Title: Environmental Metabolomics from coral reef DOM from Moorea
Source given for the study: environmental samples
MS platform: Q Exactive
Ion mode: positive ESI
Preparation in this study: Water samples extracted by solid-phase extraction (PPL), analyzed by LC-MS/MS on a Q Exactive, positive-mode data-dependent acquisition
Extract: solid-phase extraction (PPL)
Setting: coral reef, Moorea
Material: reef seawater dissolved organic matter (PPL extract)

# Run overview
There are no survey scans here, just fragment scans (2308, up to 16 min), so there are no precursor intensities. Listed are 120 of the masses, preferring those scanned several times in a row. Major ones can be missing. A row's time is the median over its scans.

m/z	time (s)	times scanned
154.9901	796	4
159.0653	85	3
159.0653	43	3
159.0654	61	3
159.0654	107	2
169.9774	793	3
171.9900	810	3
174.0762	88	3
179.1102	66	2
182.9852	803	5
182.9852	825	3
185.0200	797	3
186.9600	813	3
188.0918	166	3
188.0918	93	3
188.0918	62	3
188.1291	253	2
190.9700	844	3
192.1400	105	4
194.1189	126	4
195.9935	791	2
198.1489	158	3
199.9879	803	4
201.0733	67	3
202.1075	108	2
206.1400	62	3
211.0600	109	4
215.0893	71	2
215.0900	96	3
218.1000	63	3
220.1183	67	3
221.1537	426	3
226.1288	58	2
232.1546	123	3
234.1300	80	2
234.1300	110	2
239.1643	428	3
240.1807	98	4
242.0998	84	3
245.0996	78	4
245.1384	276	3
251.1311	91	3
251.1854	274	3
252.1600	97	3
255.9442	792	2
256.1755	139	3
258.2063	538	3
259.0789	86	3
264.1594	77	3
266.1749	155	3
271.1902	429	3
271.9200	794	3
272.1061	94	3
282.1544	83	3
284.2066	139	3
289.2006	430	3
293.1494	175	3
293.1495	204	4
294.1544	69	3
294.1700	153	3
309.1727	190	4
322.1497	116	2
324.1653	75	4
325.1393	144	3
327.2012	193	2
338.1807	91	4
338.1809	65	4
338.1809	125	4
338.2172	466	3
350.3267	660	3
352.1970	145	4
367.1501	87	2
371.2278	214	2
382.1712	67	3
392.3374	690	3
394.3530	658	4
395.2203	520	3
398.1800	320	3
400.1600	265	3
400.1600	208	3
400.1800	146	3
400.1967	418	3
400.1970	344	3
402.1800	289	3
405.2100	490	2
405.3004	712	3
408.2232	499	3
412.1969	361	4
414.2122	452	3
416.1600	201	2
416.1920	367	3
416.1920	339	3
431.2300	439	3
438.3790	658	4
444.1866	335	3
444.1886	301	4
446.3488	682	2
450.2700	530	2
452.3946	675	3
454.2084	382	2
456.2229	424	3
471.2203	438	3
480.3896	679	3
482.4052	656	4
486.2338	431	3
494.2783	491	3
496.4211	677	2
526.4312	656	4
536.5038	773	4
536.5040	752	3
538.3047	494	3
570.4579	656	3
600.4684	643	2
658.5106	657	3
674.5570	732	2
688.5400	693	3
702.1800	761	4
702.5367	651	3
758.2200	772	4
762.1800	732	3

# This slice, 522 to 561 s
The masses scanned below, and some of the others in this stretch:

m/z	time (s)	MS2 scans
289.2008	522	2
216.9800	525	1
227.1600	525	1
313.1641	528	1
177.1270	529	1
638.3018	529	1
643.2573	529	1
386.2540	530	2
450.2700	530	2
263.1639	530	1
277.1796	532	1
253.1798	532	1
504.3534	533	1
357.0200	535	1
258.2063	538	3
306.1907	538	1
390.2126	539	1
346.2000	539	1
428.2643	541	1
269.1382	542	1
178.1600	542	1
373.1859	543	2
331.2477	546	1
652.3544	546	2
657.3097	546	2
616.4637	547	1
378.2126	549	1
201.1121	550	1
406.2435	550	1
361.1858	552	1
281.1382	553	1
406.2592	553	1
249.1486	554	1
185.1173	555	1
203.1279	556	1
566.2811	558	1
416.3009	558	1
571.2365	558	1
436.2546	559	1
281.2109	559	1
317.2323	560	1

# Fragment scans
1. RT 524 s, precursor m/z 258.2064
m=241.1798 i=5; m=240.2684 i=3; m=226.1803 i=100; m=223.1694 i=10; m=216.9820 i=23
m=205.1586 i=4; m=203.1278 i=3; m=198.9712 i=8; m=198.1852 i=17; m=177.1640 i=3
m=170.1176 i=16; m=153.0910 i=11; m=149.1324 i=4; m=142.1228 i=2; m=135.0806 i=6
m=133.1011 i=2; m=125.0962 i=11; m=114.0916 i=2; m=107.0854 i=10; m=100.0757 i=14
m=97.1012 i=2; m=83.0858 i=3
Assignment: Ion C14H28NO3+, likely [M+H]+ of C14H27NO3; structure open. Estimated probability 0.96.
Structure candidates for C14H27NO3 [M+H]+, most likely first: 10-(diethylamino)-10-oxodecanoic acid, CCN(CC)C(=O)CCCCCCCCC(=O)O: 18%; methyl 9-(diethylamino)-9-oxononanoate, CCN(CC)C(=O)CCCCCCCC(=O)OC: 3%; none of these: 79%
Fragment ions: 100.0757 = C5H10NO+; 107.0854 = C8H11+; 125.0962 = C8H13O+; 135.0806 = C9H11O+; 170.1176 = C9H16NO2+ (loss of C5H12O); 198.1852 = C12H24NO+ (loss of C2H4O2); 223.1694 = C14H23O2+ (loss of H2O + NH3); 226.1803 = C13H24NO2+ (loss of CH4O); 241.1798 = C14H25O3+ (loss of NH3)

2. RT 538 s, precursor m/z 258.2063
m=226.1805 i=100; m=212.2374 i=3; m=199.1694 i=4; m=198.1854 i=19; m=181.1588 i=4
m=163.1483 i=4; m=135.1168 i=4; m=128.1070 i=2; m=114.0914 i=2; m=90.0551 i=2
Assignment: Composition C14H28NO3+; not identified further. Estimated probability 1.00. Class: Fatty Acyls.
Fragment ions: 198.1854 = C12H24NO+ (loss of C2H4O2); 199.1694 = C12H23O2+ (loss of C2H5NO); 226.1805 = C13H24NO2+ (loss of CH4O)

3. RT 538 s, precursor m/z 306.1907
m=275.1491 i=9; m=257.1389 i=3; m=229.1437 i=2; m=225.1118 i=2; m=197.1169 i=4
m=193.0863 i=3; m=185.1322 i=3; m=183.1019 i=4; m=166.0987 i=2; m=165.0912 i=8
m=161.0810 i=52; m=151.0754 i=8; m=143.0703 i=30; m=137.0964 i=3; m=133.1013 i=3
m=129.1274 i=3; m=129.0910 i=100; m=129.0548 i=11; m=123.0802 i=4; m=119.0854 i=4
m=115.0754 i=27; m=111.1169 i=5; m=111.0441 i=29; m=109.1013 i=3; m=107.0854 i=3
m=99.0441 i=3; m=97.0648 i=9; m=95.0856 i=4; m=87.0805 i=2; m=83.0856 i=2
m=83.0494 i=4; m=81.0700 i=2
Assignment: Ion C14H28NO6+, likely [M+NH4]+ of C14H24O6; structure open. Estimated probability 0.98.
Structure candidates for C14H24O6 [M+NH4]+, most likely first: 6-O-(6-methoxy-6-oxohexyl) 1-O-methyl hexanedioate, COC(=O)CCCCCOC(=O)CCCCC(=O)OC: 12%; none of these: 88%
Fragment ions: 97.0648 = C6H9O+; 111.0441 = C6H7O2+; 111.1169 = C8H15+; 115.0754 = C6H11O2+; 119.0854 = C9H11+; 129.0548 = C6H9O3+; 129.0910 = C7H13O2+; 143.0703 = C7H11O3+; 151.0754 = C9H11O2+; 161.0810 = C7H13O4+; 165.0912 = C10H13O2+; 275.1491 = C13H23O6+ (loss of CH5N)

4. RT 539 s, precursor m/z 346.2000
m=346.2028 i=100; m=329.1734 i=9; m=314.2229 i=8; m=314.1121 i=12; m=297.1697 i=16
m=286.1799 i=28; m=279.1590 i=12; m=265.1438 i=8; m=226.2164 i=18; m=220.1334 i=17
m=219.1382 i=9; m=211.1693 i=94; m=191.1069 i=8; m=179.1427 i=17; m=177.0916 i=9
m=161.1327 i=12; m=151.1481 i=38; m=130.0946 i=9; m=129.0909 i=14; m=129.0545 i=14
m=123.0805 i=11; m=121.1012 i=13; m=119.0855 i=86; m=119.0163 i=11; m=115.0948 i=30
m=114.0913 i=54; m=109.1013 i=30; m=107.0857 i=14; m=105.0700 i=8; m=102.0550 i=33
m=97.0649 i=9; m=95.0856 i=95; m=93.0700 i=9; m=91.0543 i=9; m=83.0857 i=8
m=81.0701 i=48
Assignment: Losses from the precursor: C2H4O2 to 286.1799. By mass alone: 161.1327 C12H17+, 151.1481 C11H19+, 129.0909 C7H13O2+, 129.0545 C6H9O3+, 123.0805 C8H11O+, 121.1012 C9H13+, 119.0855 C9H11+, 114.0913 C6H12NO+, 109.1013 C8H13+, 107.0857 C8H11+, 105.0700 C8H9+, 102.0550 C4H8NO2+, 97.0649 C6H9O+, 95.0856 C7H11+, 93.0700 C7H9+, 91.0543 C7H7+, 83.0857 C6H11+, 81.0701 C6H9+. Formula candidates: C20H28NO4+ 0.33. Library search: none.

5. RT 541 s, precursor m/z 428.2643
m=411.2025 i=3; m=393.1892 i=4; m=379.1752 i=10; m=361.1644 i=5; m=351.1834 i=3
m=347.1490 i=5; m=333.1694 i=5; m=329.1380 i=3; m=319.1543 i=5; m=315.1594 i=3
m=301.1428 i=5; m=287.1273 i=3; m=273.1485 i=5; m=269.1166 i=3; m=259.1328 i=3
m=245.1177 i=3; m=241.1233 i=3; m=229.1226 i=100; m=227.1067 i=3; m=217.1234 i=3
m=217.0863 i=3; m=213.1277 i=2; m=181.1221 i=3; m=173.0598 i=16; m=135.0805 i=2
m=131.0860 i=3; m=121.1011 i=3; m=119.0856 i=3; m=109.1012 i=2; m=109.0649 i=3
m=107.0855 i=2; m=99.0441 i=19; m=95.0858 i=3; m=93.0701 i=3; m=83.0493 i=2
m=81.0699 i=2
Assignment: Composition C22H38NO7+; not identified further. Estimated probability 0.92.
Fragment ions: 99.0441 = C5H7O2+; 173.0598 = C11H9O2+; 229.1226 = C15H17O2+; 333.1694 = C19H25O5+

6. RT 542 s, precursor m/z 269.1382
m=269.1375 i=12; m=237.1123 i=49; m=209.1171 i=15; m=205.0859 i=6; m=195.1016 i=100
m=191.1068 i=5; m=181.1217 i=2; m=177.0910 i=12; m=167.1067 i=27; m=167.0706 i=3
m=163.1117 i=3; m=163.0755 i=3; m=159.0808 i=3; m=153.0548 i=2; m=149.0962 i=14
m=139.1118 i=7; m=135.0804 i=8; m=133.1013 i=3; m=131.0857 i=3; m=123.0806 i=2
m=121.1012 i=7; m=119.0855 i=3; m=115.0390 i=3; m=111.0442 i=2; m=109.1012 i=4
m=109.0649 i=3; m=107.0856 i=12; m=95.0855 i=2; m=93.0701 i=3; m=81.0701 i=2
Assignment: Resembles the [M+H]+ spectrum of Methyl jasmonate (CCC=CCC1C(=O)CCC1CC(=O)OC, m/z 225.1485); the precursor differs by +CO2. Formula C14H20O5, [M+H]+. Treat the relationship as a lead only.
Fragment ions: 81.0701 = C6H9+; 93.0701 = C7H9+; 95.0855 = C7H11+; 107.0856 = C8H11+; 109.0649 = C7H9O+; 109.1012 = C8H13+; 111.0442 = C6H7O2+; 119.0855 = C9H11+; 121.1012 = C9H13+; 123.0806 = C8H11O+; 131.0857 = C10H11+; 133.1013 = C10H13+; 149.0962 = C10H13O+; 153.0548 = C8H9O3+; 163.0755 = C10H11O2+; 167.0706 = C9H11O3+; 167.1067 = C10H15O2+; 177.0910 = C11H13O2+ (loss of C3H8O3); 191.1068 = C12H15O2+ (loss of C2H6O3); 195.1016 = C11H15O3+ (loss of C3H6O2); 209.1171 = C12H17O3+ (loss of C2H4O2); 237.1123 = C13H17O4+ (loss of CH4O); 269.1375 = C14H21O5+ precursor

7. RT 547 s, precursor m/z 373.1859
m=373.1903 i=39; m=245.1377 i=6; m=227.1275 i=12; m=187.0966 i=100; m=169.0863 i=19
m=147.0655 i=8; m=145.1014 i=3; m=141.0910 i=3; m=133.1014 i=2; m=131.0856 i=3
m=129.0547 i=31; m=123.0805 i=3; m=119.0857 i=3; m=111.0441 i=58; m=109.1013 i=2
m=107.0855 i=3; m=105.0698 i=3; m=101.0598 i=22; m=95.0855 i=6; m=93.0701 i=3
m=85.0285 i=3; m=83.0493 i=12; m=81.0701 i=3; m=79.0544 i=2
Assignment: Composition C18H29O8+; not identified further. Estimated probability 0.96.
Fragment ions: 83.0493 = C5H7O+; 95.0855 = C7H11+; 101.0598 = C5H9O2+; 111.0441 = C6H7O2+; 129.0547 = C6H9O3+; 147.0655 = C6H11O4+; 169.0863 = C9H13O3+; 187.0966 = C9H15O4+; 227.1275 = C12H19O4+; 245.1377 = C12H21O5+; 373.1903 = C18H29O8+ precursor

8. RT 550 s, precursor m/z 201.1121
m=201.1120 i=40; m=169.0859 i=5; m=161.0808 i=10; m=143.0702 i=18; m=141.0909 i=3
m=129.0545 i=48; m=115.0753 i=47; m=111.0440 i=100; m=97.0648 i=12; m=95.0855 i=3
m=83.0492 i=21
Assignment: Composition C10H17O4+; not identified further. Estimated probability 1.00.
Fragment ions: 83.0492 = C5H7O+; 97.0648 = C6H9O+; 111.0440 = C6H7O2+ (loss of C4H10O2); 115.0753 = C6H11O2+ (loss of C4H6O2); 129.0545 = C6H9O3+ (loss of C4H8O); 143.0702 = C7H11O3+ (loss of C3H6O); 161.0808 = C7H13O4+ (loss of C3H4); 169.0859 = C9H13O3+ (loss of CH4O); 201.1120 = C10H17O4+ precursor

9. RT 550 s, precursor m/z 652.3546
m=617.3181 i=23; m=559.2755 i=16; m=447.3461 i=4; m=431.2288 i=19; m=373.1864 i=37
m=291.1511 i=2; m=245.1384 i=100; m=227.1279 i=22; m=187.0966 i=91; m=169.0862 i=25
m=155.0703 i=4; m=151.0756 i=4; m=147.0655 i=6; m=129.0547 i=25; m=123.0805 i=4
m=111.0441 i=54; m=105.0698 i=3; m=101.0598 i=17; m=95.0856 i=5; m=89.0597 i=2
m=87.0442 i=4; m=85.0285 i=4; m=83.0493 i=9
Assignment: Ion C30H54NO14+, likely [M+NH4]+ of C30H50O14; structure open. Estimated probability 0.92. Class: Carboxylic acids and derivatives.
Fragment ions: 83.0493 = C5H7O+; 95.0856 = C7H11+; 101.0598 = C5H9O2+; 111.0441 = C6H7O2+; 123.0805 = C8H11O+; 129.0547 = C6H9O3+; 147.0655 = C6H11O4+; 169.0862 = C9H13O3+; 187.0966 = C9H15O4+; 227.1279 = C12H19O4+; 245.1384 = C12H21O5+; 373.1864 = C18H29O8+; 431.2288 = C21H35O9+; 559.2755 = C27H43O12+; 617.3181 = C30H49O13+ (loss of H2O + NH3)

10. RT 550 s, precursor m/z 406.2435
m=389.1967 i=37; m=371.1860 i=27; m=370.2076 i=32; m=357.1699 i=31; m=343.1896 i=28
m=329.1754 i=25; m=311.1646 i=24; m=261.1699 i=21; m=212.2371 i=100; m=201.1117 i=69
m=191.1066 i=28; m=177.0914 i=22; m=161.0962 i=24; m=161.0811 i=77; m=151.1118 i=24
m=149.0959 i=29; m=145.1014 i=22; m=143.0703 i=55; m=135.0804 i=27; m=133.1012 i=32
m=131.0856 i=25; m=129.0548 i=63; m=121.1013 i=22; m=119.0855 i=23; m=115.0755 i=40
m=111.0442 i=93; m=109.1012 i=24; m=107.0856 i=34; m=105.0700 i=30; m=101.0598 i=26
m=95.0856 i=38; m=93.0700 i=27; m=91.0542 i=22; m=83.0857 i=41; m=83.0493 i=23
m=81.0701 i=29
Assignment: Composition C19H36NO8+; not identified further. Estimated probability 0.99.
Fragment ions: 81.0701 = C6H9+; 83.0493 = C5H7O+; 83.0857 = C6H11+; 91.0542 = C7H7+; 93.0700 = C7H9+; 95.0856 = C7H11+; 101.0598 = C5H9O2+; 105.0700 = C8H9+; 107.0856 = C8H11+; 109.1012 = C8H13+; 111.0442 = C6H7O2+; 115.0755 = C6H11O2+; 119.0855 = C9H11+; 121.1013 = C9H13+; 129.0548 = C6H9O3+; 131.0856 = C10H11+; 133.1012 = C10H13+; 135.0804 = C9H11O+; 143.0703 = C7H11O3+; 145.1014 = C11H13+; 149.0959 = C10H13O+; 151.1118 = C10H15O+; 161.0811 = C7H13O4+; 161.0962 = C11H13O+; 177.0914 = C11H13O2+; 191.1066 = C12H15O2+; 201.1117 = C10H17O4+; 212.2371 = C14H30N+; 261.1699 = C13H25O5+

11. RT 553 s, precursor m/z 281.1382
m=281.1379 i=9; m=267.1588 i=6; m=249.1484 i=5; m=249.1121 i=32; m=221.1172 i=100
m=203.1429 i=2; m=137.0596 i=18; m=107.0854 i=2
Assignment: Ion C15H21O5+, likely [M+H]+ of C15H20O5; structure open. Estimated probability 0.99.
Fragment ions: 137.0596 = C8H9O2+; 221.1172 = C13H17O3+ (loss of C2H4O2); 249.1121 = C14H17O4+ (loss of CH4O); 281.1379 = C15H21O5+ precursor

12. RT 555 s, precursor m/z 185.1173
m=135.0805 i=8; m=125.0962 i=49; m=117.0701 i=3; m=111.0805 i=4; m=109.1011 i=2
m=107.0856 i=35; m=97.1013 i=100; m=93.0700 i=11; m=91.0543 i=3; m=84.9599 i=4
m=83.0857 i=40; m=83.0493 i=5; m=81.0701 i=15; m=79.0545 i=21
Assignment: Composition C10H17O3+; not identified further. Estimated probability 1.00.
Fragment ions: 79.0545 = C6H7+; 81.0701 = C6H9+; 83.0493 = C5H7O+; 83.0857 = C6H11+; 93.0700 = C7H9+ (loss of C3H8O3); 97.1013 = C7H13+ (loss of C3H4O3); 107.0856 = C8H11+ (loss of C2H6O3); 111.0805 = C7H11O+ (loss of C3H6O2); 125.0962 = C8H13O+ (loss of C2H4O2); 135.0805 = C9H11O+

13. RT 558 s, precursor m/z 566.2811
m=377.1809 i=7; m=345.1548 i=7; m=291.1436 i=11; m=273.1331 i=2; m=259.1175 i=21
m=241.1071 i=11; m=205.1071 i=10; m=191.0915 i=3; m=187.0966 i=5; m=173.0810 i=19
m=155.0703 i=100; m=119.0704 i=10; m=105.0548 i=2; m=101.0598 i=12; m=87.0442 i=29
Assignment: Ion C25H44NO13+, likely [M+NH4]+ of C25H40O13; structure open. Estimated probability 0.99.
Structure candidates for C25H40O13 [M+NH4]+, most likely first: COC(=O)CC(C)OC(=O)CC(C)OC(=O)CC(C)OC(=O)CC(C)OC(=O)CC(C)OC(=O)CC(C)O (in silico): 16%; none of these: 84%
Fragment ions: 87.0442 = C4H7O2+; 101.0598 = C5H9O2+; 119.0704 = C5H11O3+; 155.0703 = C8H11O3+; 173.0810 = C8H13O4+; 187.0966 = C9H15O4+; 205.1071 = C9H17O5+; 241.1071 = C12H17O5+; 259.1175 = C12H19O6+; 291.1436 = C13H23O7+; 345.1548 = C16H25O8+; 377.1809 = C17H29O9+

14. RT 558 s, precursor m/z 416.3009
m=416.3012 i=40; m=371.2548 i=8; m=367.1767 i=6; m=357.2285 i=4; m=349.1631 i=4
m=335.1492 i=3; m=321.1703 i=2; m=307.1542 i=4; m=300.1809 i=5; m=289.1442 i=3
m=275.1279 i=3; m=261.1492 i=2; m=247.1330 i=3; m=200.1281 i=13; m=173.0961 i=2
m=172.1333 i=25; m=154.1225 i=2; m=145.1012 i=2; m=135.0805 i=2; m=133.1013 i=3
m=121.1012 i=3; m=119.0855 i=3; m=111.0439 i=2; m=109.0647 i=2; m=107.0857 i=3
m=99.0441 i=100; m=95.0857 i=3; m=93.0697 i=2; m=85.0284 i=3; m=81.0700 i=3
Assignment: Composition C22H42NO6+; not identified further. Estimated probability 0.97.
Fragment ions: 99.0441 = C5H7O2+; 172.1333 = C9H18NO2+; 200.1281 = C10H18NO3+; 300.1809 = C15H26NO5+; 416.3012 = C22H42NO6+ precursor

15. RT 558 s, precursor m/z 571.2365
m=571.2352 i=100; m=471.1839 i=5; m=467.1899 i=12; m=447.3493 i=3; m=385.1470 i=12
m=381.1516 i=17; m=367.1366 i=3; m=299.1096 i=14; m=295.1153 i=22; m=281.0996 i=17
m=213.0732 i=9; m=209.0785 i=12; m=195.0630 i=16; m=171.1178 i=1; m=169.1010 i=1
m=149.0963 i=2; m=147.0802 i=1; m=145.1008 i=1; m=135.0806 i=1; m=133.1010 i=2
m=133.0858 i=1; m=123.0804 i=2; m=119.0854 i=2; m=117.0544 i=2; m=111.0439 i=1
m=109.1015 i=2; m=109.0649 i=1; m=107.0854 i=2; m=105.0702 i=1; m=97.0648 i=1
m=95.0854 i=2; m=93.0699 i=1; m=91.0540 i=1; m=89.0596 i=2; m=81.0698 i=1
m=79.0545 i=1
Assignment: Appears at about the same time as scan 13, and the two masses fit one molecule, C25H40O13, as [M+NH4]+ there and [M+Na]+ here. So this ion is probably C25H40NaO13+.
Structure candidates for C25H40O13 [M+Na]+, most likely first: COC(=O)CC(C)OC(=O)CC(C)OC(=O)CC(C)OC(=O)CC(C)OC(=O)CC(C)OC(=O)CC(C)O (in silico): 18%; CCC(O)C(=O)OC(CC)C(=O)OC(CC)C(=O)OC(CC)C(=O)OC(CC)C(=O)OC(CC)C(=O)OC: 4%; none of these: 78%
Fragment ions: 81.0698 = C6H9+; 89.0596 = C4H9O2+; 91.0540 = C7H7+; 93.0699 = C7H9+; 95.0854 = C7H11+; 97.0648 = C6H9O+; 105.0702 = C8H9+; 107.0854 = C8H11+; 109.0649 = C7H9O+; 109.1015 = C8H13+; 111.0439 = C6H7O2+; 117.0544 = C5H9O3+; 119.0854 = C9H11+; 123.0804 = C8H11O+; 133.1010 = C10H13+; 147.0802 = C10H11O+; 149.0963 = C10H13O+; 169.1010 = C13H13+; 195.0630 = C8H12NaO4+; 209.0785 = C9H14NaO4+; 213.0732 = C8H14NaO5+; 281.0996 = C12H18NaO6+; 295.1153 = C13H20NaO6+; 299.1096 = C12H20NaO7+; 367.1366 = C16H24NaO8+; 381.1516 = C17H26NaO8+; 385.1470 = C16H26NaO9+; 471.1839 = C20H32NaO11+; 571.2352 = C25H40NaO13+ precursor

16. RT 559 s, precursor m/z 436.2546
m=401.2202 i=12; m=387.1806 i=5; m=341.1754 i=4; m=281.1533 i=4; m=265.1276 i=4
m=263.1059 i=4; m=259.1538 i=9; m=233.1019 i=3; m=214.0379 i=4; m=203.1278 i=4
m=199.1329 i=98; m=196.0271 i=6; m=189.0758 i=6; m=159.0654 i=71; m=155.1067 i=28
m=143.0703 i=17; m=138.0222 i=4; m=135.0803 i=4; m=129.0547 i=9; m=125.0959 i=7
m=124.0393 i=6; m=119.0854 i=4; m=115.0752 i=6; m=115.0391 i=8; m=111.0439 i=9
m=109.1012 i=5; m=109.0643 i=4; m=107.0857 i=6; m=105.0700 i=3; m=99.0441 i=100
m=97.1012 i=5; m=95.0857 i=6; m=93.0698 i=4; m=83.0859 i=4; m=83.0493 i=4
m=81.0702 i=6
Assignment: Tentative composition C20H38NO9+. This scan alone may not settle the call. Estimated probability 0.60.
Fragment ions: 81.0702 = C6H9+; 95.0857 = C7H11+; 97.1012 = C7H13+; 99.0441 = C5H7O2+; 107.0857 = C8H11+; 109.1012 = C8H13+; 111.0439 = C6H7O2+; 115.0391 = C5H7O3+; 115.0752 = C6H11O2+; 119.0854 = C9H11+; 125.0959 = C8H13O+; 129.0547 = C6H9O3+; 143.0703 = C7H11O3+; 155.1067 = C9H15O2+; 159.0654 = C7H11O4+; 189.0758 = C8H13O5+; 199.1329 = C11H19O3+; 259.1538 = C13H23O5+; 265.1276 = C11H21O7+

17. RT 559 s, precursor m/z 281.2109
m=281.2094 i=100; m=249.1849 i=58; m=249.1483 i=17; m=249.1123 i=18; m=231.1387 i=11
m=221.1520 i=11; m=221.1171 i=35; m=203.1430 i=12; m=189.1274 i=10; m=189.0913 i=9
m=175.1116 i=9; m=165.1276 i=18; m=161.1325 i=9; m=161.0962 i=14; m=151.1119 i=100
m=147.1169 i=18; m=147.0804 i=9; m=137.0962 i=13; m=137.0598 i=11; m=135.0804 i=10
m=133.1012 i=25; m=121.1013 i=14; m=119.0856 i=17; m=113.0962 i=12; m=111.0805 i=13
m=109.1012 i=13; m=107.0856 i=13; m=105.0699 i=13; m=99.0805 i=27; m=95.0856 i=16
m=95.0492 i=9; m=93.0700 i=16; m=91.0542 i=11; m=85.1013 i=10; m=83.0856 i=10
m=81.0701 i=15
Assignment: Losses from the precursor: CH4O to 249.1849. By mass alone: 165.1276 C11H17O+, 161.1325 C12H17+, 151.1119 C10H15O+, 147.1169 C11H15+, 137.0962 C9H13O+, 135.0804 C9H11O+, 133.1012 C10H13+, 121.1013 C9H13+, 119.0856 C9H11+, 113.0962 C7H13O+, 111.0805 C7H11O+, 109.1012 C8H13+, 107.0856 C8H11+, 105.0699 C8H9+, 99.0805 C6H11O+, 95.0856 C7H11+, 95.0492 C6H7O+, 93.0700 C7H9+, 91.0542 C7H7+, 85.1013 C6H13+, 83.0856 C6H11+, 81.0701 C6H9+. No formula scored well. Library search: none.

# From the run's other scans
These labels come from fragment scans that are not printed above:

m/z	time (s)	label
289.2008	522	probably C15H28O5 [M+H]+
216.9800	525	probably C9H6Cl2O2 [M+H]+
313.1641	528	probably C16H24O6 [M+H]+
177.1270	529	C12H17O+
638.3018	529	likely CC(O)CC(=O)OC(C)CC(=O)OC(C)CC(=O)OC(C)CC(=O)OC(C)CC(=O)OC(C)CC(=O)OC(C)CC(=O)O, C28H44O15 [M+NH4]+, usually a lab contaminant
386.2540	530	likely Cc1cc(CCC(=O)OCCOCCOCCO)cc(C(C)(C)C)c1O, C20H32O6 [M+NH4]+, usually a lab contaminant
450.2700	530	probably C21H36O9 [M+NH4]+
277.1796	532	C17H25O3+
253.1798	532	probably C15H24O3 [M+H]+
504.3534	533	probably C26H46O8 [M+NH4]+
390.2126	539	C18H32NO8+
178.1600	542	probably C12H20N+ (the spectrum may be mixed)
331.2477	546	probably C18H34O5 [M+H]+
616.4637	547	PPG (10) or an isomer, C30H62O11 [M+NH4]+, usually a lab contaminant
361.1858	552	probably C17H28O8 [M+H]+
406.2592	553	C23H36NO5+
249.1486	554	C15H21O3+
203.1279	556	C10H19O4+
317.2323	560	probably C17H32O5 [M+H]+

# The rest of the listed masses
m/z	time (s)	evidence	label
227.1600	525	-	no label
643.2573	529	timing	probably [M+Na]+ of the molecule that gives 638.3018 (C28H44O15), usually a lab contaminant
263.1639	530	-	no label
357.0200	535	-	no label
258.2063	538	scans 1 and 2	probably C14H27NO3 [M+H]+
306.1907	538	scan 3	probably C14H24O6 [M+NH4]+
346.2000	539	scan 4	no label
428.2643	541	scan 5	C22H38NO7+
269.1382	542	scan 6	probably C14H20O5 [M+H]+
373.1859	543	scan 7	C18H29O8+
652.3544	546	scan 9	probably C30H50O14 [M+NH4]+
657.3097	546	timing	probably [M+Na]+ of the molecule that gives 652.3544 (C30H50O14)
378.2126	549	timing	probably [M+NH4]+ of the molecule that gives 361.1858 (C17H28O8)
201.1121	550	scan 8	C10H17O4+
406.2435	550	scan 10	C19H36NO8+
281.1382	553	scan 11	probably C15H20O5 [M+H]+
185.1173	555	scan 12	C10H17O3+
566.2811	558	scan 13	probably C25H40O13 [M+NH4]+
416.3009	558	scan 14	C22H42NO6+
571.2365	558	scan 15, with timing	probably [M+Na]+ of the molecule that gives 566.2811 (C25H40O13)
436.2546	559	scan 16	tentatively C20H38NO9+
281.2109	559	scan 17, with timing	probably [M+H-2H2O]+ of the molecule that gives 317.2323 (C17H32O5)

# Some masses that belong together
- At 529 s, 2 masses probably come from one molecule, likely CC(O)CC(=O)OC(C)CC(=O)OC(C)CC(=O)OC(C)CC(=O)OC(C)CC(=O)OC(C)CC(=O)OC(C)CC(=O)O (C28H44O15), usually a lab contaminant: 638.3018 [M+NH4]+ and 643.2573 [M+Na]+.
- At 546 s, 2 masses probably come from one molecule, C30H50O14: 652.3544 [M+NH4]+ and 657.3097 [M+Na]+.
- At 552 s, 2 masses probably come from one molecule, C17H28O8: 361.1858 [M+H]+ and 378.2126 [M+NH4]+.
- At 558 s, 2 masses probably come from one molecule, C25H40O13: 566.2811 [M+NH4]+ and 571.2365 [M+Na]+.
- At 560 s, 2 masses probably come from one molecule, C17H32O5: 317.2323 [M+H]+ and 281.2109 [M+H-2H2O]+.